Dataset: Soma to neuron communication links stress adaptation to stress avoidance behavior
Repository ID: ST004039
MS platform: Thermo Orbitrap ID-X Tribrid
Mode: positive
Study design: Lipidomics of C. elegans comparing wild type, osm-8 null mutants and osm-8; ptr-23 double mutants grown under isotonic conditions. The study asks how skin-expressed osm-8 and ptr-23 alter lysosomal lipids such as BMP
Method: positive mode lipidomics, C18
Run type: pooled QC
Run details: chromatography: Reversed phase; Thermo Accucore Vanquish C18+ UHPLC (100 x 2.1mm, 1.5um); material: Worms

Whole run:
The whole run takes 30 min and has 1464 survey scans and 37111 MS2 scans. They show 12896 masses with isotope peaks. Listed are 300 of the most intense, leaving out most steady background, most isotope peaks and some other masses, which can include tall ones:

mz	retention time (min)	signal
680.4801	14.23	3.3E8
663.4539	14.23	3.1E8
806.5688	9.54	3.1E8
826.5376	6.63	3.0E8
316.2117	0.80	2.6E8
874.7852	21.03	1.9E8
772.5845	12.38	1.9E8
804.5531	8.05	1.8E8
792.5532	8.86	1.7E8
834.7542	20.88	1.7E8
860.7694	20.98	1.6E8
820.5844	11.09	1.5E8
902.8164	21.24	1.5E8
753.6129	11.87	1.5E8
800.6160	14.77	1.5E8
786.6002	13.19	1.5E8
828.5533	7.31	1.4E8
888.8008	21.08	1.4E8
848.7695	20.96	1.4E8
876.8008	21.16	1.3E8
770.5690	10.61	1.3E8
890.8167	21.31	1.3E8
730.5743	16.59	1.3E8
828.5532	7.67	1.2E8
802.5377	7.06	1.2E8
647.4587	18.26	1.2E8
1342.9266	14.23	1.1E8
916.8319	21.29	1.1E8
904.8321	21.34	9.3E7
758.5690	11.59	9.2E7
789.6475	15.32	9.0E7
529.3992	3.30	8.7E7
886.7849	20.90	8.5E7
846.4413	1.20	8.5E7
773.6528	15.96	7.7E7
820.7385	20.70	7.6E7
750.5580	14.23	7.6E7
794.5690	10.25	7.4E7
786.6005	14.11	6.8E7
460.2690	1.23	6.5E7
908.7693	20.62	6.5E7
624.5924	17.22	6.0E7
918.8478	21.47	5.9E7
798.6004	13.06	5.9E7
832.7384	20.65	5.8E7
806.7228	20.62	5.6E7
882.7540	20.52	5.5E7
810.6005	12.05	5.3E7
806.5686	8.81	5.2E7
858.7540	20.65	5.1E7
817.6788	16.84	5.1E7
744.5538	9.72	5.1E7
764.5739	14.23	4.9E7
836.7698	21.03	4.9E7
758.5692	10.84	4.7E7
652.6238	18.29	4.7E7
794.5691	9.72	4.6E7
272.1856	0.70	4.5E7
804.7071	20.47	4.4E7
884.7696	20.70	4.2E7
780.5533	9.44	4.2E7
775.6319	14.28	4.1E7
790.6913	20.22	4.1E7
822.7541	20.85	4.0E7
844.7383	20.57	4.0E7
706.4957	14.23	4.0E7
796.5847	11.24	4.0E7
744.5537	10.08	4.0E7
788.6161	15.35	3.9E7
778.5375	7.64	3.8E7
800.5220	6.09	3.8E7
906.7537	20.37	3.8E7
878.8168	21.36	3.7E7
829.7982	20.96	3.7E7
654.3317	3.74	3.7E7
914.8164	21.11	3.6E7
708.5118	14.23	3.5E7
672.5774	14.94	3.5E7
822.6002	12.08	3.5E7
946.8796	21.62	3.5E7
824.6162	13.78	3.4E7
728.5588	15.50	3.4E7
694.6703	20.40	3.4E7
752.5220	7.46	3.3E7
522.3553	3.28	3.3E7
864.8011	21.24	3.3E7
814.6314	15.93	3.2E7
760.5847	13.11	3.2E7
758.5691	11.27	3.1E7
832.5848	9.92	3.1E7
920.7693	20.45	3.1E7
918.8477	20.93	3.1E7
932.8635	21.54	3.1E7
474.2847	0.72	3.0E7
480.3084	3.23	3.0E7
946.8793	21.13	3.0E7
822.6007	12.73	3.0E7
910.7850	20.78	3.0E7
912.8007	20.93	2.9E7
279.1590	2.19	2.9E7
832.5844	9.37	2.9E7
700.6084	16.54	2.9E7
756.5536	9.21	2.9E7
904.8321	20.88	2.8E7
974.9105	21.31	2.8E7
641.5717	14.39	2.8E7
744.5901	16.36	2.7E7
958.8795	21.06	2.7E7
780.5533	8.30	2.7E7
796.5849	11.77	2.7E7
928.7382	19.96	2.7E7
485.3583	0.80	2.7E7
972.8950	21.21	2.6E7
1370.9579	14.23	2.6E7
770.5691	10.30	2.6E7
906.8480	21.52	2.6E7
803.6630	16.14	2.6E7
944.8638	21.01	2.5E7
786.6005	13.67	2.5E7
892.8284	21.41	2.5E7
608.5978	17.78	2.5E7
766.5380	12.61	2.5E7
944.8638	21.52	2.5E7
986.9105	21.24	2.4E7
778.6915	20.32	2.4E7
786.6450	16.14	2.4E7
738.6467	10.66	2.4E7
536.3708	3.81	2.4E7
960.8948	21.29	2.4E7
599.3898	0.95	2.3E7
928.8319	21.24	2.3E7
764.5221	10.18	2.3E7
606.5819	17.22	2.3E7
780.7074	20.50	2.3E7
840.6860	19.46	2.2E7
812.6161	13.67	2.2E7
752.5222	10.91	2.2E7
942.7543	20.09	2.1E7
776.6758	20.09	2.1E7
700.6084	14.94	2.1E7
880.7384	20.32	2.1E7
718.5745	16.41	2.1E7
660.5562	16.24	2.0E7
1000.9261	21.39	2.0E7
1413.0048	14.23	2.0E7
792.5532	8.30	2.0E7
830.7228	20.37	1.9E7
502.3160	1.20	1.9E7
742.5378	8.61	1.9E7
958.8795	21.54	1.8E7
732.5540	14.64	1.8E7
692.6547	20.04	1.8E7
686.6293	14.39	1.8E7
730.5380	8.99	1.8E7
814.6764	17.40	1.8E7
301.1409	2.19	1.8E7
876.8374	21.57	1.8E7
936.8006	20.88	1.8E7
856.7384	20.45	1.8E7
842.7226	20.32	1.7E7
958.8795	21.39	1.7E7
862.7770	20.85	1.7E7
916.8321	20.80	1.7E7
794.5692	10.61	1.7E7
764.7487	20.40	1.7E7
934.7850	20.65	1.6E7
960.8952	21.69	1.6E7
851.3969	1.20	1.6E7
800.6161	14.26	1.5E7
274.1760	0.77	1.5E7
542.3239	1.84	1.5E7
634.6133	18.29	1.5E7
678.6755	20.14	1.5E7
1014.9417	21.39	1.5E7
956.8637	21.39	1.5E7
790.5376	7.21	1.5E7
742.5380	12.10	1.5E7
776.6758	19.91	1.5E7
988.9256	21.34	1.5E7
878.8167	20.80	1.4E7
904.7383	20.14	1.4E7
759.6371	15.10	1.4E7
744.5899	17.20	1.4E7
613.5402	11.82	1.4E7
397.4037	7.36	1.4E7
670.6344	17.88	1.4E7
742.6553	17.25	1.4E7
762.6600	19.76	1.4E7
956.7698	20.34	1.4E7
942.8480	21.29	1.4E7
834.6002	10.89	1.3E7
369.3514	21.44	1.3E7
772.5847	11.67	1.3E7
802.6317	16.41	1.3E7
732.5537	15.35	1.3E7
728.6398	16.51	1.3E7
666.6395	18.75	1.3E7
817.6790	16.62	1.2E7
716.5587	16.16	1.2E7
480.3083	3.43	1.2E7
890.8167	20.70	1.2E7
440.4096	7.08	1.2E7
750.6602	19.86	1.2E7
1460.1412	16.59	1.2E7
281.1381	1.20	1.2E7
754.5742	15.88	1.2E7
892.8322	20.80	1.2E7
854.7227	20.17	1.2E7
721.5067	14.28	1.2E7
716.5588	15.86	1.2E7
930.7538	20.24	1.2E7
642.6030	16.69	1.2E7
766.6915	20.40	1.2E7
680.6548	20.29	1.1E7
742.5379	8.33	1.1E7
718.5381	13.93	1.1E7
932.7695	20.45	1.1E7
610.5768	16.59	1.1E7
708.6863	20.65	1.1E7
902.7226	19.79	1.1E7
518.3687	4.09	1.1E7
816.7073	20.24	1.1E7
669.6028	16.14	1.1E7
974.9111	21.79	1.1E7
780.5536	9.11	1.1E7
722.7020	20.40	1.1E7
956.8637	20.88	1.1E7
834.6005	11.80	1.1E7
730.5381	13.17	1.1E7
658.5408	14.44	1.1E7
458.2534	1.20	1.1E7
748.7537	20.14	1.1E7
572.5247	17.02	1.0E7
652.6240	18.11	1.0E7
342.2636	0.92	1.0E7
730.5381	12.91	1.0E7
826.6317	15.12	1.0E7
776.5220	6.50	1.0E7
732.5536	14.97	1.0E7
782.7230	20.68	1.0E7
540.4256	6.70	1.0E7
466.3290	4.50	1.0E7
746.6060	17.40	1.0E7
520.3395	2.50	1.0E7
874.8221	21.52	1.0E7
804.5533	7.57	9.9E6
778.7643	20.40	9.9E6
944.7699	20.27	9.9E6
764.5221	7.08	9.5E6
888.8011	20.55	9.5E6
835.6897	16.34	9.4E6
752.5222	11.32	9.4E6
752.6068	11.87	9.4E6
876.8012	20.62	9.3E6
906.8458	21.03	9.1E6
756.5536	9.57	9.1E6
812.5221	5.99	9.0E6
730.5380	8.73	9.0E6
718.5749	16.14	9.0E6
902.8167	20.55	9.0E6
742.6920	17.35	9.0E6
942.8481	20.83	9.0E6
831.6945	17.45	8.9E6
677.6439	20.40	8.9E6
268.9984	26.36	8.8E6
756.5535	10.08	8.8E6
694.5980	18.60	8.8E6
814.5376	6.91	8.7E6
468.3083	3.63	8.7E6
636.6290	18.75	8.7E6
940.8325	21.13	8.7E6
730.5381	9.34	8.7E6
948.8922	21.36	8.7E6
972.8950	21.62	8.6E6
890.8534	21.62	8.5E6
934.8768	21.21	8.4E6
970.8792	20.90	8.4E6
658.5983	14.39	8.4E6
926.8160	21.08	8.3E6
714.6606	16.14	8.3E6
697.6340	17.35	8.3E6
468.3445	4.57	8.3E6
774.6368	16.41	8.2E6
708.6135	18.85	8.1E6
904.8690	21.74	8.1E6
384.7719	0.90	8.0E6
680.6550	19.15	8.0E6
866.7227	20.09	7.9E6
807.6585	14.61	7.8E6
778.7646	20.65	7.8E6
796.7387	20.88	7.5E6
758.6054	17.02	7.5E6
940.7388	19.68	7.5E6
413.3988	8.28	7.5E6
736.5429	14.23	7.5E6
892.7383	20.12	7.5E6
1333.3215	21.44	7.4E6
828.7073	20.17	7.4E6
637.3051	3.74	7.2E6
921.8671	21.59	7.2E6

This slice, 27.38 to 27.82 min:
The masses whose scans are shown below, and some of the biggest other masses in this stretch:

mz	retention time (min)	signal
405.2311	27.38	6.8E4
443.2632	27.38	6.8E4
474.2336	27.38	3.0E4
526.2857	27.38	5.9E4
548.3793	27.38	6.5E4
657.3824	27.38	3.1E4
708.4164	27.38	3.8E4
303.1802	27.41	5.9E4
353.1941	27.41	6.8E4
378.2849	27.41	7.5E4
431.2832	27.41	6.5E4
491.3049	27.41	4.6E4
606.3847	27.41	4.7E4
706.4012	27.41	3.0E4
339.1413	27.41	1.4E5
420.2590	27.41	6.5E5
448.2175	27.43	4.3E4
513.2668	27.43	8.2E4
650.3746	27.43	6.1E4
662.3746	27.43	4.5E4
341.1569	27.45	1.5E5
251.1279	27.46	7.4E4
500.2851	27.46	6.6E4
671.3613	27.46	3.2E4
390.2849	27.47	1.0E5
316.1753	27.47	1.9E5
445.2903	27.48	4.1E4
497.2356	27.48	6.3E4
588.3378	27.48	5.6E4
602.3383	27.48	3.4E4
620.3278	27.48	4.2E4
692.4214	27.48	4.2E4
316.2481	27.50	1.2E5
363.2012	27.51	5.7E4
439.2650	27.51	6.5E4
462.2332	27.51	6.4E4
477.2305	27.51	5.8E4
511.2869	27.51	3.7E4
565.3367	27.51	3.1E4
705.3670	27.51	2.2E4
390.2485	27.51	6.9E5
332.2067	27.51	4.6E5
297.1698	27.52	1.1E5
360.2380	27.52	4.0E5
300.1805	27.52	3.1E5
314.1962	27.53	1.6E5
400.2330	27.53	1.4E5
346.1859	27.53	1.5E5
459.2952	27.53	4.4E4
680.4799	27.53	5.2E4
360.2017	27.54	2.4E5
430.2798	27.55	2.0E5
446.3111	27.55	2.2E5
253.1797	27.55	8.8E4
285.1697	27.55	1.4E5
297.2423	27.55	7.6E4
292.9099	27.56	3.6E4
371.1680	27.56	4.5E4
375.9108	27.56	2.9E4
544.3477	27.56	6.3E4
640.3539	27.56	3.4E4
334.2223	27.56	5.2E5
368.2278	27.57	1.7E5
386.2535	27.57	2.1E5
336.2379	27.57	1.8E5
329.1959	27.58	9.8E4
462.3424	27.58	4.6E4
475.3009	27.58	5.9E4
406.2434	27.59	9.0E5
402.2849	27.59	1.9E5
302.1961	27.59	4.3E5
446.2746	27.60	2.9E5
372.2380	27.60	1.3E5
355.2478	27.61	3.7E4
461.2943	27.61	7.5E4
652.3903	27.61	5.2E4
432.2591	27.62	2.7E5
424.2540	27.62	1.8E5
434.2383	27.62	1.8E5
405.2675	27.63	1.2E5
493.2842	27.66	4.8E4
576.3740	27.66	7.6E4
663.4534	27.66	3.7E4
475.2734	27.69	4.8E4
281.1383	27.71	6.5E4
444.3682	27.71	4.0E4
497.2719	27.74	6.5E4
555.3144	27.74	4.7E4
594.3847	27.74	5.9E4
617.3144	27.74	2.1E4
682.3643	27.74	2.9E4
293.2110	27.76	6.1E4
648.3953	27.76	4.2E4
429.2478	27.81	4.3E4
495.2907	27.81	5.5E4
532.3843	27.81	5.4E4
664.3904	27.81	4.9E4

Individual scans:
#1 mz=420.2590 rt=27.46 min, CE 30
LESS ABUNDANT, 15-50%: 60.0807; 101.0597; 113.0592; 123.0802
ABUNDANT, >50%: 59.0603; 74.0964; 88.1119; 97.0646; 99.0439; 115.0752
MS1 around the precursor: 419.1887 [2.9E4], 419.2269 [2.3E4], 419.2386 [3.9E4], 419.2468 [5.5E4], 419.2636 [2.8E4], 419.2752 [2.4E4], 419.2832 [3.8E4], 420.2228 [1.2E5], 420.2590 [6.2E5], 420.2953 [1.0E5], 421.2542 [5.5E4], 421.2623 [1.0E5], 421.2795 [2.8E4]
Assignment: Tentative composition C20H38NO8+.
Peak assignments: 123.0802 = C8H11O+; 115.0752 = C6H11O2+; 113.0592 = C6H9O2+; 101.0597 = C5H9O2+; 99.0439 = C5H7O2+; 97.0646 = C6H9O+

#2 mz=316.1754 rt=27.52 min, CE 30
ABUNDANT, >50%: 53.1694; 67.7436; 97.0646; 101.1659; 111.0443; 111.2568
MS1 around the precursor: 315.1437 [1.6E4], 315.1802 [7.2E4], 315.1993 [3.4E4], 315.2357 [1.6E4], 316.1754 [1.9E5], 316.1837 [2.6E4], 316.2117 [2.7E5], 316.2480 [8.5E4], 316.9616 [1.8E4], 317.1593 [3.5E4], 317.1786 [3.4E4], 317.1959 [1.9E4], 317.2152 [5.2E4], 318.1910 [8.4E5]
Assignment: Tentative composition C15H26NO6+. The spectrum may be mixed.

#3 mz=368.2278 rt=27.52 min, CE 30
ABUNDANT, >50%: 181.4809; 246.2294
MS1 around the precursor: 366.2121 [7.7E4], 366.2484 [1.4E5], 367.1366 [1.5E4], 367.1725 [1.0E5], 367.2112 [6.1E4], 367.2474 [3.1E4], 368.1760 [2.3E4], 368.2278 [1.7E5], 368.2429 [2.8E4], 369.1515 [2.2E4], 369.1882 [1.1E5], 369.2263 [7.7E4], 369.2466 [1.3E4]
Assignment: Tentative composition C16H34NO8+. Another ion of the same compound would help confirm this.

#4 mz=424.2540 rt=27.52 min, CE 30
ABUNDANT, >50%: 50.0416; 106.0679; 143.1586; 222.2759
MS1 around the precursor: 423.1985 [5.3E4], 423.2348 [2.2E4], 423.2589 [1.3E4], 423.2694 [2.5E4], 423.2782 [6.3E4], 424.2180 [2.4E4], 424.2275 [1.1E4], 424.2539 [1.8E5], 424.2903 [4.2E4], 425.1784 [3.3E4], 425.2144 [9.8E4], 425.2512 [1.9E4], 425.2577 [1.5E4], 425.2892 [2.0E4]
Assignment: Tentative composition C19H38NO9+. Another ion of the same compound would help confirm this. Much of the strong signal is not assigned to this ion.

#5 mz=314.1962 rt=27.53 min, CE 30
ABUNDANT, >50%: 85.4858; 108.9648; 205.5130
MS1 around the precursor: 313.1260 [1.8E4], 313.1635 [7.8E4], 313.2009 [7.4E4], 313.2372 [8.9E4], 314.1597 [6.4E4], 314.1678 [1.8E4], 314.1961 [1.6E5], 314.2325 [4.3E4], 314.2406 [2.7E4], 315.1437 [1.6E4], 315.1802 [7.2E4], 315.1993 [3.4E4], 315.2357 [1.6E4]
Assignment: Tentative composition C16H28NO5+. A better scan would help confirm this. Much of the strong signal is not assigned to this ion. The spectrum may be mixed.

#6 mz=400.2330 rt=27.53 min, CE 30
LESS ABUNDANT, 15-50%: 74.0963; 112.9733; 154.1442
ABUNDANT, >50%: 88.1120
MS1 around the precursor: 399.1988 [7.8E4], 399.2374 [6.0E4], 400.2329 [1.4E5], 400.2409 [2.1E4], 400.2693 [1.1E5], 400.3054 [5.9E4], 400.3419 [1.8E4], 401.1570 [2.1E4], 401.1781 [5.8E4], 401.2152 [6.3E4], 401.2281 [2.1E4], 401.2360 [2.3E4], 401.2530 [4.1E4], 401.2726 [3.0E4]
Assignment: Tentative composition C20H34NO7+. A better scan would help confirm this. The spectrum may be mixed.
Peak assignments: 88.1120 = C5H14N+; 74.0963 = C4H12N+

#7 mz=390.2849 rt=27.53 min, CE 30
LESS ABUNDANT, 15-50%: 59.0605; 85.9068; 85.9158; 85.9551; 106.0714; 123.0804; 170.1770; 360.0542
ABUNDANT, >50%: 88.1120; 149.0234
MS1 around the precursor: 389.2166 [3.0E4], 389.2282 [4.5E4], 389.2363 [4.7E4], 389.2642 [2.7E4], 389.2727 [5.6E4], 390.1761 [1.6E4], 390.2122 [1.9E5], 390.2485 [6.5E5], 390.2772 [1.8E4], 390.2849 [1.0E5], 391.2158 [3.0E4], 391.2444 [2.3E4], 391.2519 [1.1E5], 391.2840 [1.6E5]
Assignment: Tentative composition C20H40NO6+. A better scan would help confirm this. Much of the strong signal is not assigned to this ion. The spectrum may be mixed.

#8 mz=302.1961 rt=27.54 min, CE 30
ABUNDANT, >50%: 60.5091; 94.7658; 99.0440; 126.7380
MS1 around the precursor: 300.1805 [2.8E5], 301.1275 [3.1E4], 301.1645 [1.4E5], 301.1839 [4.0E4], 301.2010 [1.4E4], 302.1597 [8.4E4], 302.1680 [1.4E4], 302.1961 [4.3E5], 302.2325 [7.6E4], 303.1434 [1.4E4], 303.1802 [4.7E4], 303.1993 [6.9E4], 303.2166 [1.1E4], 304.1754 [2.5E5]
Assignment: The ion is C15H28NO5+. A better scan would help confirm this. Much of the strong signal is not assigned to this ion.

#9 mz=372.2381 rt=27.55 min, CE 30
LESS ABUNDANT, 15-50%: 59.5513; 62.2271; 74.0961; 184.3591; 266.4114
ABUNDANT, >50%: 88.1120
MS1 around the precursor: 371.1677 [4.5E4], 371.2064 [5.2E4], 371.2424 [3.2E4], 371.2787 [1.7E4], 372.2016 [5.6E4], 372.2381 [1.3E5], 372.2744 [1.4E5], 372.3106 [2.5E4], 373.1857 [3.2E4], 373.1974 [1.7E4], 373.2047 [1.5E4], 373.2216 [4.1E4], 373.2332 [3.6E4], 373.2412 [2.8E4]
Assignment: Tentative composition C19H34NO6+. Another ion of the same compound would help confirm this. The spectrum may be mixed.
Peak assignments: 88.1120 = C5H14N+; 74.0961 = C4H12N+

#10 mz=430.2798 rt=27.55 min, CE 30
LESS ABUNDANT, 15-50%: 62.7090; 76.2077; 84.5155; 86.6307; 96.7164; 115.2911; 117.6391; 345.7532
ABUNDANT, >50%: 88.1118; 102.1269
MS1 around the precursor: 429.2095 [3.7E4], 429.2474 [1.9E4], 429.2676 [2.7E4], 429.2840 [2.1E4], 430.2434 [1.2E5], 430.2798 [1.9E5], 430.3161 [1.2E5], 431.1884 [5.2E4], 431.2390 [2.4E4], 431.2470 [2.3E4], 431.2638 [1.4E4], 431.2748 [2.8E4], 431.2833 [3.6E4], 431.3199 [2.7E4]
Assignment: Tentative composition C22H40NO7+. Another ion of the same compound would help confirm this. Much of the strong signal is not assigned to this ion. The spectrum may be mixed.

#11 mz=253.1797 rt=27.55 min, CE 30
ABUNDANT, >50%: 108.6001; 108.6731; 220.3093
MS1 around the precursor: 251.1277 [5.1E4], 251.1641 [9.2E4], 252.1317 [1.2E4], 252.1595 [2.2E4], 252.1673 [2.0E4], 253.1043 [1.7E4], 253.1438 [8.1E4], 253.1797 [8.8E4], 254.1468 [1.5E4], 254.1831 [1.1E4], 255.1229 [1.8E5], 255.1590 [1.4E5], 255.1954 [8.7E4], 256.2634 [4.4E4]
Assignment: The ion is C15H25O3+. A better scan would help confirm this. Much of the strong signal is not assigned to this ion. The spectrum may be mixed.

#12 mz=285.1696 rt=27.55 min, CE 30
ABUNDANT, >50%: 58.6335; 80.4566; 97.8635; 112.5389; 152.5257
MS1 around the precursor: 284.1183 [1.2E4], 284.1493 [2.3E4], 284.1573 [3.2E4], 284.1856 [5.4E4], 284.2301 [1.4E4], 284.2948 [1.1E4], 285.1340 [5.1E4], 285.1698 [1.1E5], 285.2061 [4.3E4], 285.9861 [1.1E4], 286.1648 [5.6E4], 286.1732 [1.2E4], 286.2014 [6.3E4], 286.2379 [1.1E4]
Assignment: Tentative composition C15H25O5+. Another ion of the same compound would help confirm this. Much of the strong signal is not assigned to this ion.

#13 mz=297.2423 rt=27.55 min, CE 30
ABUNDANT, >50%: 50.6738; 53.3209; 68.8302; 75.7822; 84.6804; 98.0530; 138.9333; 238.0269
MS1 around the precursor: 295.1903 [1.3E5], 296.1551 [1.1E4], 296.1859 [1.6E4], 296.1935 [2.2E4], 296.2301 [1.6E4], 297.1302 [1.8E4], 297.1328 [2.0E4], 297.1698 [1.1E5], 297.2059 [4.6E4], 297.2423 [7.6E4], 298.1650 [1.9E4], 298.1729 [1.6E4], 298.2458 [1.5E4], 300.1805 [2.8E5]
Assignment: Tentative composition C18H33O3+. A better scan would help confirm this. Much of the strong signal is not assigned to this ion. The spectrum may be mixed.

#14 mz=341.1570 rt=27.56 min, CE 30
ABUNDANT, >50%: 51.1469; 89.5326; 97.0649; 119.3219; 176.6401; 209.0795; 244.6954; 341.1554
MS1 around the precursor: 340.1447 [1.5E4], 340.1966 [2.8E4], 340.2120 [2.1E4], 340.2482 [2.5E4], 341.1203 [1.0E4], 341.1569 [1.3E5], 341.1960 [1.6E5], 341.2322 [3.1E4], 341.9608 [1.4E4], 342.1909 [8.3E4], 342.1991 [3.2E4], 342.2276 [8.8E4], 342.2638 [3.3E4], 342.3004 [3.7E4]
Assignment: The ion is C15H26NaO7+. Another ion of the same compound would help confirm this. Much of the strong signal is not assigned to this ion. The spectrum may be mixed.

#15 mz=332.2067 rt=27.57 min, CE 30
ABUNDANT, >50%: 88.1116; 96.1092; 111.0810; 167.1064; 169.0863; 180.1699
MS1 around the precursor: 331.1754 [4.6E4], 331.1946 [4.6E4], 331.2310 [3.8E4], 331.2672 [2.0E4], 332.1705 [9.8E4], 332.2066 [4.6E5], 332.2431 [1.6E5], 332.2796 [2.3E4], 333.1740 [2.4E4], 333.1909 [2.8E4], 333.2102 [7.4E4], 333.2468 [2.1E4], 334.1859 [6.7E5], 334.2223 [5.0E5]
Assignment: Tentative composition C16H30NO6+.
Peak assignments: 169.0863 = C9H13O3+; 167.1064 = C10H15O2+; 111.0810 = C7H11O+; 88.1116 = C5H14N+

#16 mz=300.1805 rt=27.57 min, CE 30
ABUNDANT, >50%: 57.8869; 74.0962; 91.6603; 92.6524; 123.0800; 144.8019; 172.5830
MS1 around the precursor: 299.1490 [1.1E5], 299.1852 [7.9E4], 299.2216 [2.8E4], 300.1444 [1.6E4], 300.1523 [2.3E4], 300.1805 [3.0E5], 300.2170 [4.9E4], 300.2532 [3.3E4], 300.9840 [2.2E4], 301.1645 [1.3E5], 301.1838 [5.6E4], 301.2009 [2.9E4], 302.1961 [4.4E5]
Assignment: The ion is C15H26NO5+. Another ion of the same compound would help confirm this. Much of the strong signal is not assigned to this ion.

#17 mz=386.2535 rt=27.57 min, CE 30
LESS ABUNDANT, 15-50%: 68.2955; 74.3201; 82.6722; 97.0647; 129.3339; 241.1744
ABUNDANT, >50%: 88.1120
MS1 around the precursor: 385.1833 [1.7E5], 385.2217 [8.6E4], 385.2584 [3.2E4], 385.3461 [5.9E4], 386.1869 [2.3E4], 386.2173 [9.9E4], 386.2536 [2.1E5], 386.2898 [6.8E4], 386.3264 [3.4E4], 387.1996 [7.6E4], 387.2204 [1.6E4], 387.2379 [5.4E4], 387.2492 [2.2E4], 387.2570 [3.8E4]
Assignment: Tentative composition C20H36NO6+. A better scan would help confirm this. The spectrum may be mixed.
Peak assignments: 97.0647 = C6H9O+; 88.1120 = C5H14N+

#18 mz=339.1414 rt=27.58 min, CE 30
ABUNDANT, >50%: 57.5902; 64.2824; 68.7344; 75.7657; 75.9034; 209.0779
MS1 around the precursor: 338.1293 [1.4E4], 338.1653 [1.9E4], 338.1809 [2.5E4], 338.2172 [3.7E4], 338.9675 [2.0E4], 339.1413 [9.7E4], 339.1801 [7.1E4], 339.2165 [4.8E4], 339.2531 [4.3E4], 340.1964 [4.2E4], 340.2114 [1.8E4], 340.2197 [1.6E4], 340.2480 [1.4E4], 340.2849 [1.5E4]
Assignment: The ion is C15H24NaO7+. Another ion of the same compound would help confirm this. Much of the strong signal is not assigned to this ion. The spectrum may be mixed.

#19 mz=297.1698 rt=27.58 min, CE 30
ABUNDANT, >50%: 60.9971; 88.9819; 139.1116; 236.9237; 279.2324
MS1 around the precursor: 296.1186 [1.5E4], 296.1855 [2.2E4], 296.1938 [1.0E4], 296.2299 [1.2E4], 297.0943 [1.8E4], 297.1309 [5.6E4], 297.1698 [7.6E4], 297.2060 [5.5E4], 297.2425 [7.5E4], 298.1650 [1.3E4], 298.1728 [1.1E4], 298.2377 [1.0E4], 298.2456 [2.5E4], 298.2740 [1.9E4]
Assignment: Tentative composition C16H25O5+. Another ion of the same compound would help confirm this. Much of the strong signal is not assigned to this ion. The spectrum may be mixed.

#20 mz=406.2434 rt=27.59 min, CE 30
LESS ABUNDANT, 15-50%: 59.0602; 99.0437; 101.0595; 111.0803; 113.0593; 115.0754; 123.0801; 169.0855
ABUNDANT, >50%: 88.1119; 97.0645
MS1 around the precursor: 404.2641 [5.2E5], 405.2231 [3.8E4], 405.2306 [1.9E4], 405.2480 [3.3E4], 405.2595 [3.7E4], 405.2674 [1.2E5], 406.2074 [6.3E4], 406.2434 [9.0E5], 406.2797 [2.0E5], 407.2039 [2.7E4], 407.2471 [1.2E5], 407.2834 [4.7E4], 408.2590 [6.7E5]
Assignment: Tentative composition C19H36NO8+.
Peak assignments: 169.0855 = C9H13O3+; 123.0801 = C8H11O+; 115.0754 = C6H11O2+; 113.0593 = C6H9O2+; 111.0803 = C7H11O+; 101.0595 = C5H9O2+; 99.0437 = C5H7O2+; 97.0645 = C6H9O+

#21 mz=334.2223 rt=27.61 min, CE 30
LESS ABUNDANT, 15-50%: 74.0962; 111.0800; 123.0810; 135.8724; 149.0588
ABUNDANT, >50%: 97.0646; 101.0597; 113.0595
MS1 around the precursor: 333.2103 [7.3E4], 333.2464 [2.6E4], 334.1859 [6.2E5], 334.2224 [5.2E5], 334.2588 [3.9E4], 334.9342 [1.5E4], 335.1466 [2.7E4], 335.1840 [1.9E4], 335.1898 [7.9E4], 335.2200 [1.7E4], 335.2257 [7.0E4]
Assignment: The ion is C16H32NO6+.
Peak assignments: 149.0588 = C9H9O2+; 123.0810 = C8H11O+; 113.0595 = C6H9O2+; 111.0800 = C7H11O+; 101.0597 = C5H9O2+; 97.0646 = C6H9O+

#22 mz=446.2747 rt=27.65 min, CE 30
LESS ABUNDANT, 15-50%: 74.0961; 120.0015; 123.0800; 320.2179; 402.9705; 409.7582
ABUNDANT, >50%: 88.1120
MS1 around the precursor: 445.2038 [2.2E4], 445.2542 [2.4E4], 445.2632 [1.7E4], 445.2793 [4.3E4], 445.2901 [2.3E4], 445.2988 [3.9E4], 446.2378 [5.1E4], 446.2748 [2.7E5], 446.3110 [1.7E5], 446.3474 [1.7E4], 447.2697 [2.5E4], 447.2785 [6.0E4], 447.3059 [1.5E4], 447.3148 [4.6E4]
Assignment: Tentative composition C22H40NO8+. Another ion of the same compound would help confirm this.
Peak assignments: 123.0800 = C8H11O+; 88.1120 = C5H14N+; 74.0961 = C4H12N+

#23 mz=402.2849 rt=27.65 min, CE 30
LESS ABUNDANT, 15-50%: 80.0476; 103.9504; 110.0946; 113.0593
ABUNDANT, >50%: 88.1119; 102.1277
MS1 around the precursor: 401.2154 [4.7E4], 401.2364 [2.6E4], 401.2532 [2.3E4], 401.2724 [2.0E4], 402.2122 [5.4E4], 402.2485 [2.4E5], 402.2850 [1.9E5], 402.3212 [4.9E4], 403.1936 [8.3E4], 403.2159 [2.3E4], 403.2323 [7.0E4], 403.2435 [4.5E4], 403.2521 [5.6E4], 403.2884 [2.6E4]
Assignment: The ion is C21H40NO6+. A better scan would help confirm this. The spectrum may be mixed.
Peak assignments: 113.0593 = C6H9O2+; 102.1277 = C6H16N+; 88.1119 = C5H14N+

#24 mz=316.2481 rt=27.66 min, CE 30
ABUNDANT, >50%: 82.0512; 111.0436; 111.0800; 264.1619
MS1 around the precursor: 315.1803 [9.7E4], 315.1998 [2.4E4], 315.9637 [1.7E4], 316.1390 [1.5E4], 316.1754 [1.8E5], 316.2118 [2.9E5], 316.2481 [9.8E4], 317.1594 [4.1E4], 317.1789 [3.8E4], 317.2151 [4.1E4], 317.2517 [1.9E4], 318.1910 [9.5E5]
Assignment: The ion is C17H34NO4+.
Peak assignments: 111.0800 = C7H11O+; 111.0436 = C6H7O2+

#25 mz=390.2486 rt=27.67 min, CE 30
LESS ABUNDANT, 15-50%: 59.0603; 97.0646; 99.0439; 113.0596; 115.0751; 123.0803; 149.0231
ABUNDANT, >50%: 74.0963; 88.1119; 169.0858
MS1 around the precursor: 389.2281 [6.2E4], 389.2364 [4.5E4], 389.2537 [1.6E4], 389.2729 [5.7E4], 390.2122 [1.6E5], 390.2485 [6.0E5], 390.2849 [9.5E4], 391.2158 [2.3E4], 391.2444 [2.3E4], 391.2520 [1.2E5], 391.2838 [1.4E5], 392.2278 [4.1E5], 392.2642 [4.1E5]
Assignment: Tentative composition C19H36NO7+. A better scan would help confirm this.
Peak assignments: 169.0858 = C9H13O3+; 149.0231 = C8H5O3+; 123.0803 = C8H11O+; 115.0751 = C6H11O2+; 113.0596 = C6H9O2+; 99.0439 = C5H7O2+; 97.0646 = C6H9O+; 88.1119 = C5H14N+; 74.0963 = C4H12N+

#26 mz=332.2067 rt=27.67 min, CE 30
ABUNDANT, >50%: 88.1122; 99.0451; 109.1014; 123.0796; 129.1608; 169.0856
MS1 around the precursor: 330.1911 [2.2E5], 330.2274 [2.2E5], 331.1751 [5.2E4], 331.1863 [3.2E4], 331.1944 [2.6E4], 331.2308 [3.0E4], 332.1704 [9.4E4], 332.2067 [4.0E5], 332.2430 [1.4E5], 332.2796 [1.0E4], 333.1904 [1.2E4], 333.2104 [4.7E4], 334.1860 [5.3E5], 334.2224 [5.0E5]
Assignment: Tentative composition C16H30NO6+. A better scan would help confirm this.
Peak assignments: 169.0856 = C9H13O3+; 123.0796 = C8H11O+; 109.1014 = C8H13+; 88.1122 = C5H14N+

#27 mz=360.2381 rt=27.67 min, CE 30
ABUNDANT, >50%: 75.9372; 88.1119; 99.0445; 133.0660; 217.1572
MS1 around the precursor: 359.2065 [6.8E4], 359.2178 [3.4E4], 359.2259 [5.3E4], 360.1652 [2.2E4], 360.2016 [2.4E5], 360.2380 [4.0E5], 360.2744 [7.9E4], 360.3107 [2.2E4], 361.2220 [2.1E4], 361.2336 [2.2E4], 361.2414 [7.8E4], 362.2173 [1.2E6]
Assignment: Tentative composition C18H34NO6+. The spectrum may be mixed.

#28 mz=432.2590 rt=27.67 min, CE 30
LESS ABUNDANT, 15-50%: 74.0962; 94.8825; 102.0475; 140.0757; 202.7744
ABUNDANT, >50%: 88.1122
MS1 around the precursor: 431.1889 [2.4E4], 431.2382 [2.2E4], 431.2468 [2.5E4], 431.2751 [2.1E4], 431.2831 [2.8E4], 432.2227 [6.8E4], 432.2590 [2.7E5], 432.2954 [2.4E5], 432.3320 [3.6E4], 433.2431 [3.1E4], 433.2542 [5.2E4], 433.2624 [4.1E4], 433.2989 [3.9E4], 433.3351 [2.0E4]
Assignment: Tentative composition C21H38NO8+. A better scan would help confirm this. The spectrum may be mixed.
Peak assignments: 88.1122 = C5H14N+; 74.0962 = C4H12N+

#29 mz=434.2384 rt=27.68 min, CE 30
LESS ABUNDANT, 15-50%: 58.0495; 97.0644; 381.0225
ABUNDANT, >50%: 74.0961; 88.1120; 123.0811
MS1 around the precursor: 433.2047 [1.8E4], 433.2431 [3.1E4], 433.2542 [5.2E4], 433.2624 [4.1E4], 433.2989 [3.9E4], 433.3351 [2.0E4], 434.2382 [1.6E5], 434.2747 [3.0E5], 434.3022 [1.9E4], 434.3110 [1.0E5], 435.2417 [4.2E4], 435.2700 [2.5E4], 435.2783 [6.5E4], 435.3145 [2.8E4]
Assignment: Tentative composition C20H36NO9+. A better scan would help confirm this. The spectrum may be mixed.
Peak assignments: 123.0811 = C8H11O+; 97.0644 = C6H9O+; 88.1120 = C5H14N+; 74.0961 = C4H12N+

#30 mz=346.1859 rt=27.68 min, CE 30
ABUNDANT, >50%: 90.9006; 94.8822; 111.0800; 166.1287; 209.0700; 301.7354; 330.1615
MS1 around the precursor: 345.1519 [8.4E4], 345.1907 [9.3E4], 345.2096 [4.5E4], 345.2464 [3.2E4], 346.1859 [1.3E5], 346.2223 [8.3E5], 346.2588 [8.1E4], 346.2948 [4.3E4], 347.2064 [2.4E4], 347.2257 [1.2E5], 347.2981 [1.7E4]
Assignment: Tentative composition C16H28NO7+. A better scan would help confirm this. Much of the strong signal is not assigned to this ion. The spectrum may be mixed.

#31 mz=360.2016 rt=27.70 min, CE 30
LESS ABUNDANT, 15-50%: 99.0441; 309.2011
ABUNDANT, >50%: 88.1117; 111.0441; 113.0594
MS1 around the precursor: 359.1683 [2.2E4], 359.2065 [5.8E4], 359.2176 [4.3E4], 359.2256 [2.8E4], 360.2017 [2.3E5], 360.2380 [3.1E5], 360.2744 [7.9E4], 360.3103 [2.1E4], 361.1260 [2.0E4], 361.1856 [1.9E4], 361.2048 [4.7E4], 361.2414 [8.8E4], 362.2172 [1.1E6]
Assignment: Tentative composition C17H30NO7+. A better scan would help confirm this. The spectrum may be mixed.
Peak assignments: 113.0594 = C6H9O2+; 111.0441 = C6H7O2+; 99.0441 = C5H7O2+; 88.1117 = C5H14N+

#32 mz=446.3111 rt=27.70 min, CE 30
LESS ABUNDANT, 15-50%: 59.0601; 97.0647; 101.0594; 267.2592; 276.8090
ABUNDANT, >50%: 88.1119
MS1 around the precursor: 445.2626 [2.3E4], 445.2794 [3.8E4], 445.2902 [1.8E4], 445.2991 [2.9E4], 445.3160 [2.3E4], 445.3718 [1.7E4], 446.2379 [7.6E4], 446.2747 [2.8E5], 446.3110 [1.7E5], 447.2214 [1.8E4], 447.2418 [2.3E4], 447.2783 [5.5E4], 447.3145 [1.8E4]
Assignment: Low-mass fragments fit 101.0594 C5H9O2+, 97.0647 C6H9O+, 88.1119 C5H14N+, 59.0601 C2H7N2+. Formula: undetermined. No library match. The spectrum may be mixed.

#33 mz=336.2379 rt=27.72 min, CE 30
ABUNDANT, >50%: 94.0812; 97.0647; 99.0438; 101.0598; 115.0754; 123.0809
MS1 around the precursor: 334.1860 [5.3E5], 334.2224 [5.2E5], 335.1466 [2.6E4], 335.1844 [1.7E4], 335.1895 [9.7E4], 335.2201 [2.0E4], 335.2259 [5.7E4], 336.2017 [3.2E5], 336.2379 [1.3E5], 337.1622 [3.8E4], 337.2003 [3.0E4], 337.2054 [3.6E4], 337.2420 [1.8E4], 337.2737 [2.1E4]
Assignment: Tentative composition C16H34NO6+. The spectrum may be mixed.
Peak assignments: 123.0809 = C8H11O+; 115.0754 = C6H11O2+; 101.0598 = C5H9O2+; 99.0438 = C5H7O2+; 97.0647 = C6H9O+

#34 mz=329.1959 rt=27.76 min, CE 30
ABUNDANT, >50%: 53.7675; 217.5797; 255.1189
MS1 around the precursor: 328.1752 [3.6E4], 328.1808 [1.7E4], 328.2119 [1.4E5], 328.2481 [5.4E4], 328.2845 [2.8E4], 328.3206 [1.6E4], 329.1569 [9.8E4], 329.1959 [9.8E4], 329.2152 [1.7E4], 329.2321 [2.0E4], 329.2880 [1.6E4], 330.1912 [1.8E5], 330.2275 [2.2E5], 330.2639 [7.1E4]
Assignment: Tentative composition C17H29O6+. Another ion of the same compound would help confirm this. Much of the strong signal is not assigned to this ion. The spectrum may be mixed.

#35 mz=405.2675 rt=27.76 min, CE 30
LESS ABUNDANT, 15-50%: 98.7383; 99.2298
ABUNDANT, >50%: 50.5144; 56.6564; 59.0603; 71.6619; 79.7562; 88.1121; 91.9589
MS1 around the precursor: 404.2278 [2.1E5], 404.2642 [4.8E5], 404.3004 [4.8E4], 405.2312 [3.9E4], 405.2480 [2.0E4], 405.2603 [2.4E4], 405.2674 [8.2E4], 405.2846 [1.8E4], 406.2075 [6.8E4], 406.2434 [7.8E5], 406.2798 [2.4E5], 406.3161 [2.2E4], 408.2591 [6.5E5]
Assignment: Tentative composition C20H38NO7+. The selected precursor is its M+1 isotope peak. The spectrum may be mixed.

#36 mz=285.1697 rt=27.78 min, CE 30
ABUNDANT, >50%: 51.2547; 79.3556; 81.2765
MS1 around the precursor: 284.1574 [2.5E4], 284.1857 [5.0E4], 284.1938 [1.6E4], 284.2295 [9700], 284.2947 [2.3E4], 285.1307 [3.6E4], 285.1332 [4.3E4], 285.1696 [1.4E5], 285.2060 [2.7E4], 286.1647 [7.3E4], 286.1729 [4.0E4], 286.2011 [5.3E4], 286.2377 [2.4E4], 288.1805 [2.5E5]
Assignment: Tentative composition C15H25O5+. Another ion of the same compound would help confirm this. Much of the strong signal is not assigned to this ion.

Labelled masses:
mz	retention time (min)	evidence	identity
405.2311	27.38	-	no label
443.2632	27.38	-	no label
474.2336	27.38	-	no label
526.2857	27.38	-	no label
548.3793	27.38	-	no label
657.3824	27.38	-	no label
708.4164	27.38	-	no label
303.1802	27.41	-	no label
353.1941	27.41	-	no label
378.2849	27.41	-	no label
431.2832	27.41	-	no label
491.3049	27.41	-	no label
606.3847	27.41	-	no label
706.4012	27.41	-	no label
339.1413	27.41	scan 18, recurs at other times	probably C15H24NaO7+ (the spectrum may be mixed) (perhaps background, or a peak's tail)
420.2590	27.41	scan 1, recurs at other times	tentatively C20H38NO8+ (perhaps background, or a peak's tail)
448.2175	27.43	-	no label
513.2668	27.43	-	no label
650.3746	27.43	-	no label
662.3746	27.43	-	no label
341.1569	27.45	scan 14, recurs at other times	probably C15H26NaO7+ (the spectrum may be mixed) (perhaps background, or a peak's tail)
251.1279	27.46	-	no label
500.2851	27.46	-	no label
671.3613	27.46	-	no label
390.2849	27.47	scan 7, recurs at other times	tentatively C20H40NO6+ (the spectrum may be mixed) (perhaps background, or a peak's tail)
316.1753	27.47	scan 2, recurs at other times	tentatively C15H26NO6+ (the spectrum may be mixed) (perhaps background, or a peak's tail)
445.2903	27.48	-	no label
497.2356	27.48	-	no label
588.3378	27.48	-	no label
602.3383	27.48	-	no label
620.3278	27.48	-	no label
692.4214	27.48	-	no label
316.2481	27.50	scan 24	C17H34NO4+
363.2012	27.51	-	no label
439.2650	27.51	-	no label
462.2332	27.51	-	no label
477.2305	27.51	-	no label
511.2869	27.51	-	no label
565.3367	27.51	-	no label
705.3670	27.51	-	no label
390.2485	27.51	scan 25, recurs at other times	tentatively C19H36NO7+ (perhaps background, or a peak's tail)
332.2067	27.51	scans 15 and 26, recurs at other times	tentatively C16H30NO6+ (perhaps background, or a peak's tail)
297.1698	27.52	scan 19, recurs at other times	tentatively C16H25O5+ (the spectrum may be mixed) (perhaps background, or a peak's tail)
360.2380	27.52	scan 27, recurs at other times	tentatively C18H34NO6+ (the spectrum may be mixed) (perhaps background, or a peak's tail)
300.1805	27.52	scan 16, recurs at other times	probably C15H26NO5+ (the spectrum may be mixed) (perhaps background, or a peak's tail)
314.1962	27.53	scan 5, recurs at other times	tentatively C16H28NO5+ (the spectrum may be mixed) (perhaps background, or a peak's tail)
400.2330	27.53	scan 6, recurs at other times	tentatively C20H34NO7+ (the spectrum may be mixed) (perhaps background, or a peak's tail)
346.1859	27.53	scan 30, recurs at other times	tentatively C16H28NO7+ (the spectrum may be mixed) (perhaps background, or a peak's tail)
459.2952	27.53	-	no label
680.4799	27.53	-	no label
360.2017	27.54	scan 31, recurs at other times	tentatively C17H30NO7+ (the spectrum may be mixed) (perhaps background, or a peak's tail)
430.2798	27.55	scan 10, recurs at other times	tentatively C22H40NO7+ (the spectrum may be mixed) (perhaps background, or a peak's tail)
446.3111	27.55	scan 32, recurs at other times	no label (perhaps background, or a peak's tail)
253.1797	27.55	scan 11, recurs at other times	probably C15H25O3+ (the spectrum may be mixed) (perhaps background, or a peak's tail)
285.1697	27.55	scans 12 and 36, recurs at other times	tentatively C15H25O5+ (the spectrum may be mixed) (perhaps background, or a peak's tail)
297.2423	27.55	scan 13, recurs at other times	tentatively C18H33O3+ (the spectrum may be mixed) (perhaps background, or a peak's tail)
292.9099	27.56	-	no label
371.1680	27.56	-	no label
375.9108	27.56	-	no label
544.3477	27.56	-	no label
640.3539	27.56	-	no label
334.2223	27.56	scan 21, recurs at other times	C16H32NO6+ (perhaps background, or a peak's tail)
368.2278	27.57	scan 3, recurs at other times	tentatively C16H34NO8+ (perhaps background, or a peak's tail)
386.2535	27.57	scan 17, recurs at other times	tentatively C20H36NO6+ (the spectrum may be mixed) (perhaps background, or a peak's tail)
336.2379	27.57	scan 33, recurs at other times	tentatively C16H34NO6+ (the spectrum may be mixed) (perhaps background, or a peak's tail)
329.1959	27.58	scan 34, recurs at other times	tentatively C17H29O6+ (the spectrum may be mixed) (perhaps background, or a peak's tail)
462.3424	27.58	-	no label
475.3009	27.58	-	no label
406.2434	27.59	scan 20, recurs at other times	tentatively C19H36NO8+ (perhaps background, or a peak's tail)
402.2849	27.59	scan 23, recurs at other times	probably C21H40NO6+ (the spectrum may be mixed) (perhaps background, or a peak's tail)
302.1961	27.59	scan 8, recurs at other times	probably C15H28NO5+ (the spectrum may be mixed) (perhaps background, or a peak's tail)
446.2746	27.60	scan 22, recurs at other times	tentatively C22H40NO8+ (perhaps background, or a peak's tail)
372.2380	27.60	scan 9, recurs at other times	tentatively C19H34NO6+ (the spectrum may be mixed) (perhaps background, or a peak's tail)
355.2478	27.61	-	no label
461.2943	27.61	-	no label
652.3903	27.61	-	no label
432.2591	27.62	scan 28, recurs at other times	tentatively C21H38NO8+ (the spectrum may be mixed) (perhaps background, or a peak's tail)
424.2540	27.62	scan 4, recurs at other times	tentatively C19H38NO9+ (the spectrum may be mixed) (perhaps background, or a peak's tail)
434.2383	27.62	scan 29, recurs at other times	tentatively C20H36NO9+ (the spectrum may be mixed) (perhaps background, or a peak's tail)
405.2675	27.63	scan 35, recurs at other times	perhaps an isotope peak of C20H38NO7+ (perhaps background, or a peak's tail)
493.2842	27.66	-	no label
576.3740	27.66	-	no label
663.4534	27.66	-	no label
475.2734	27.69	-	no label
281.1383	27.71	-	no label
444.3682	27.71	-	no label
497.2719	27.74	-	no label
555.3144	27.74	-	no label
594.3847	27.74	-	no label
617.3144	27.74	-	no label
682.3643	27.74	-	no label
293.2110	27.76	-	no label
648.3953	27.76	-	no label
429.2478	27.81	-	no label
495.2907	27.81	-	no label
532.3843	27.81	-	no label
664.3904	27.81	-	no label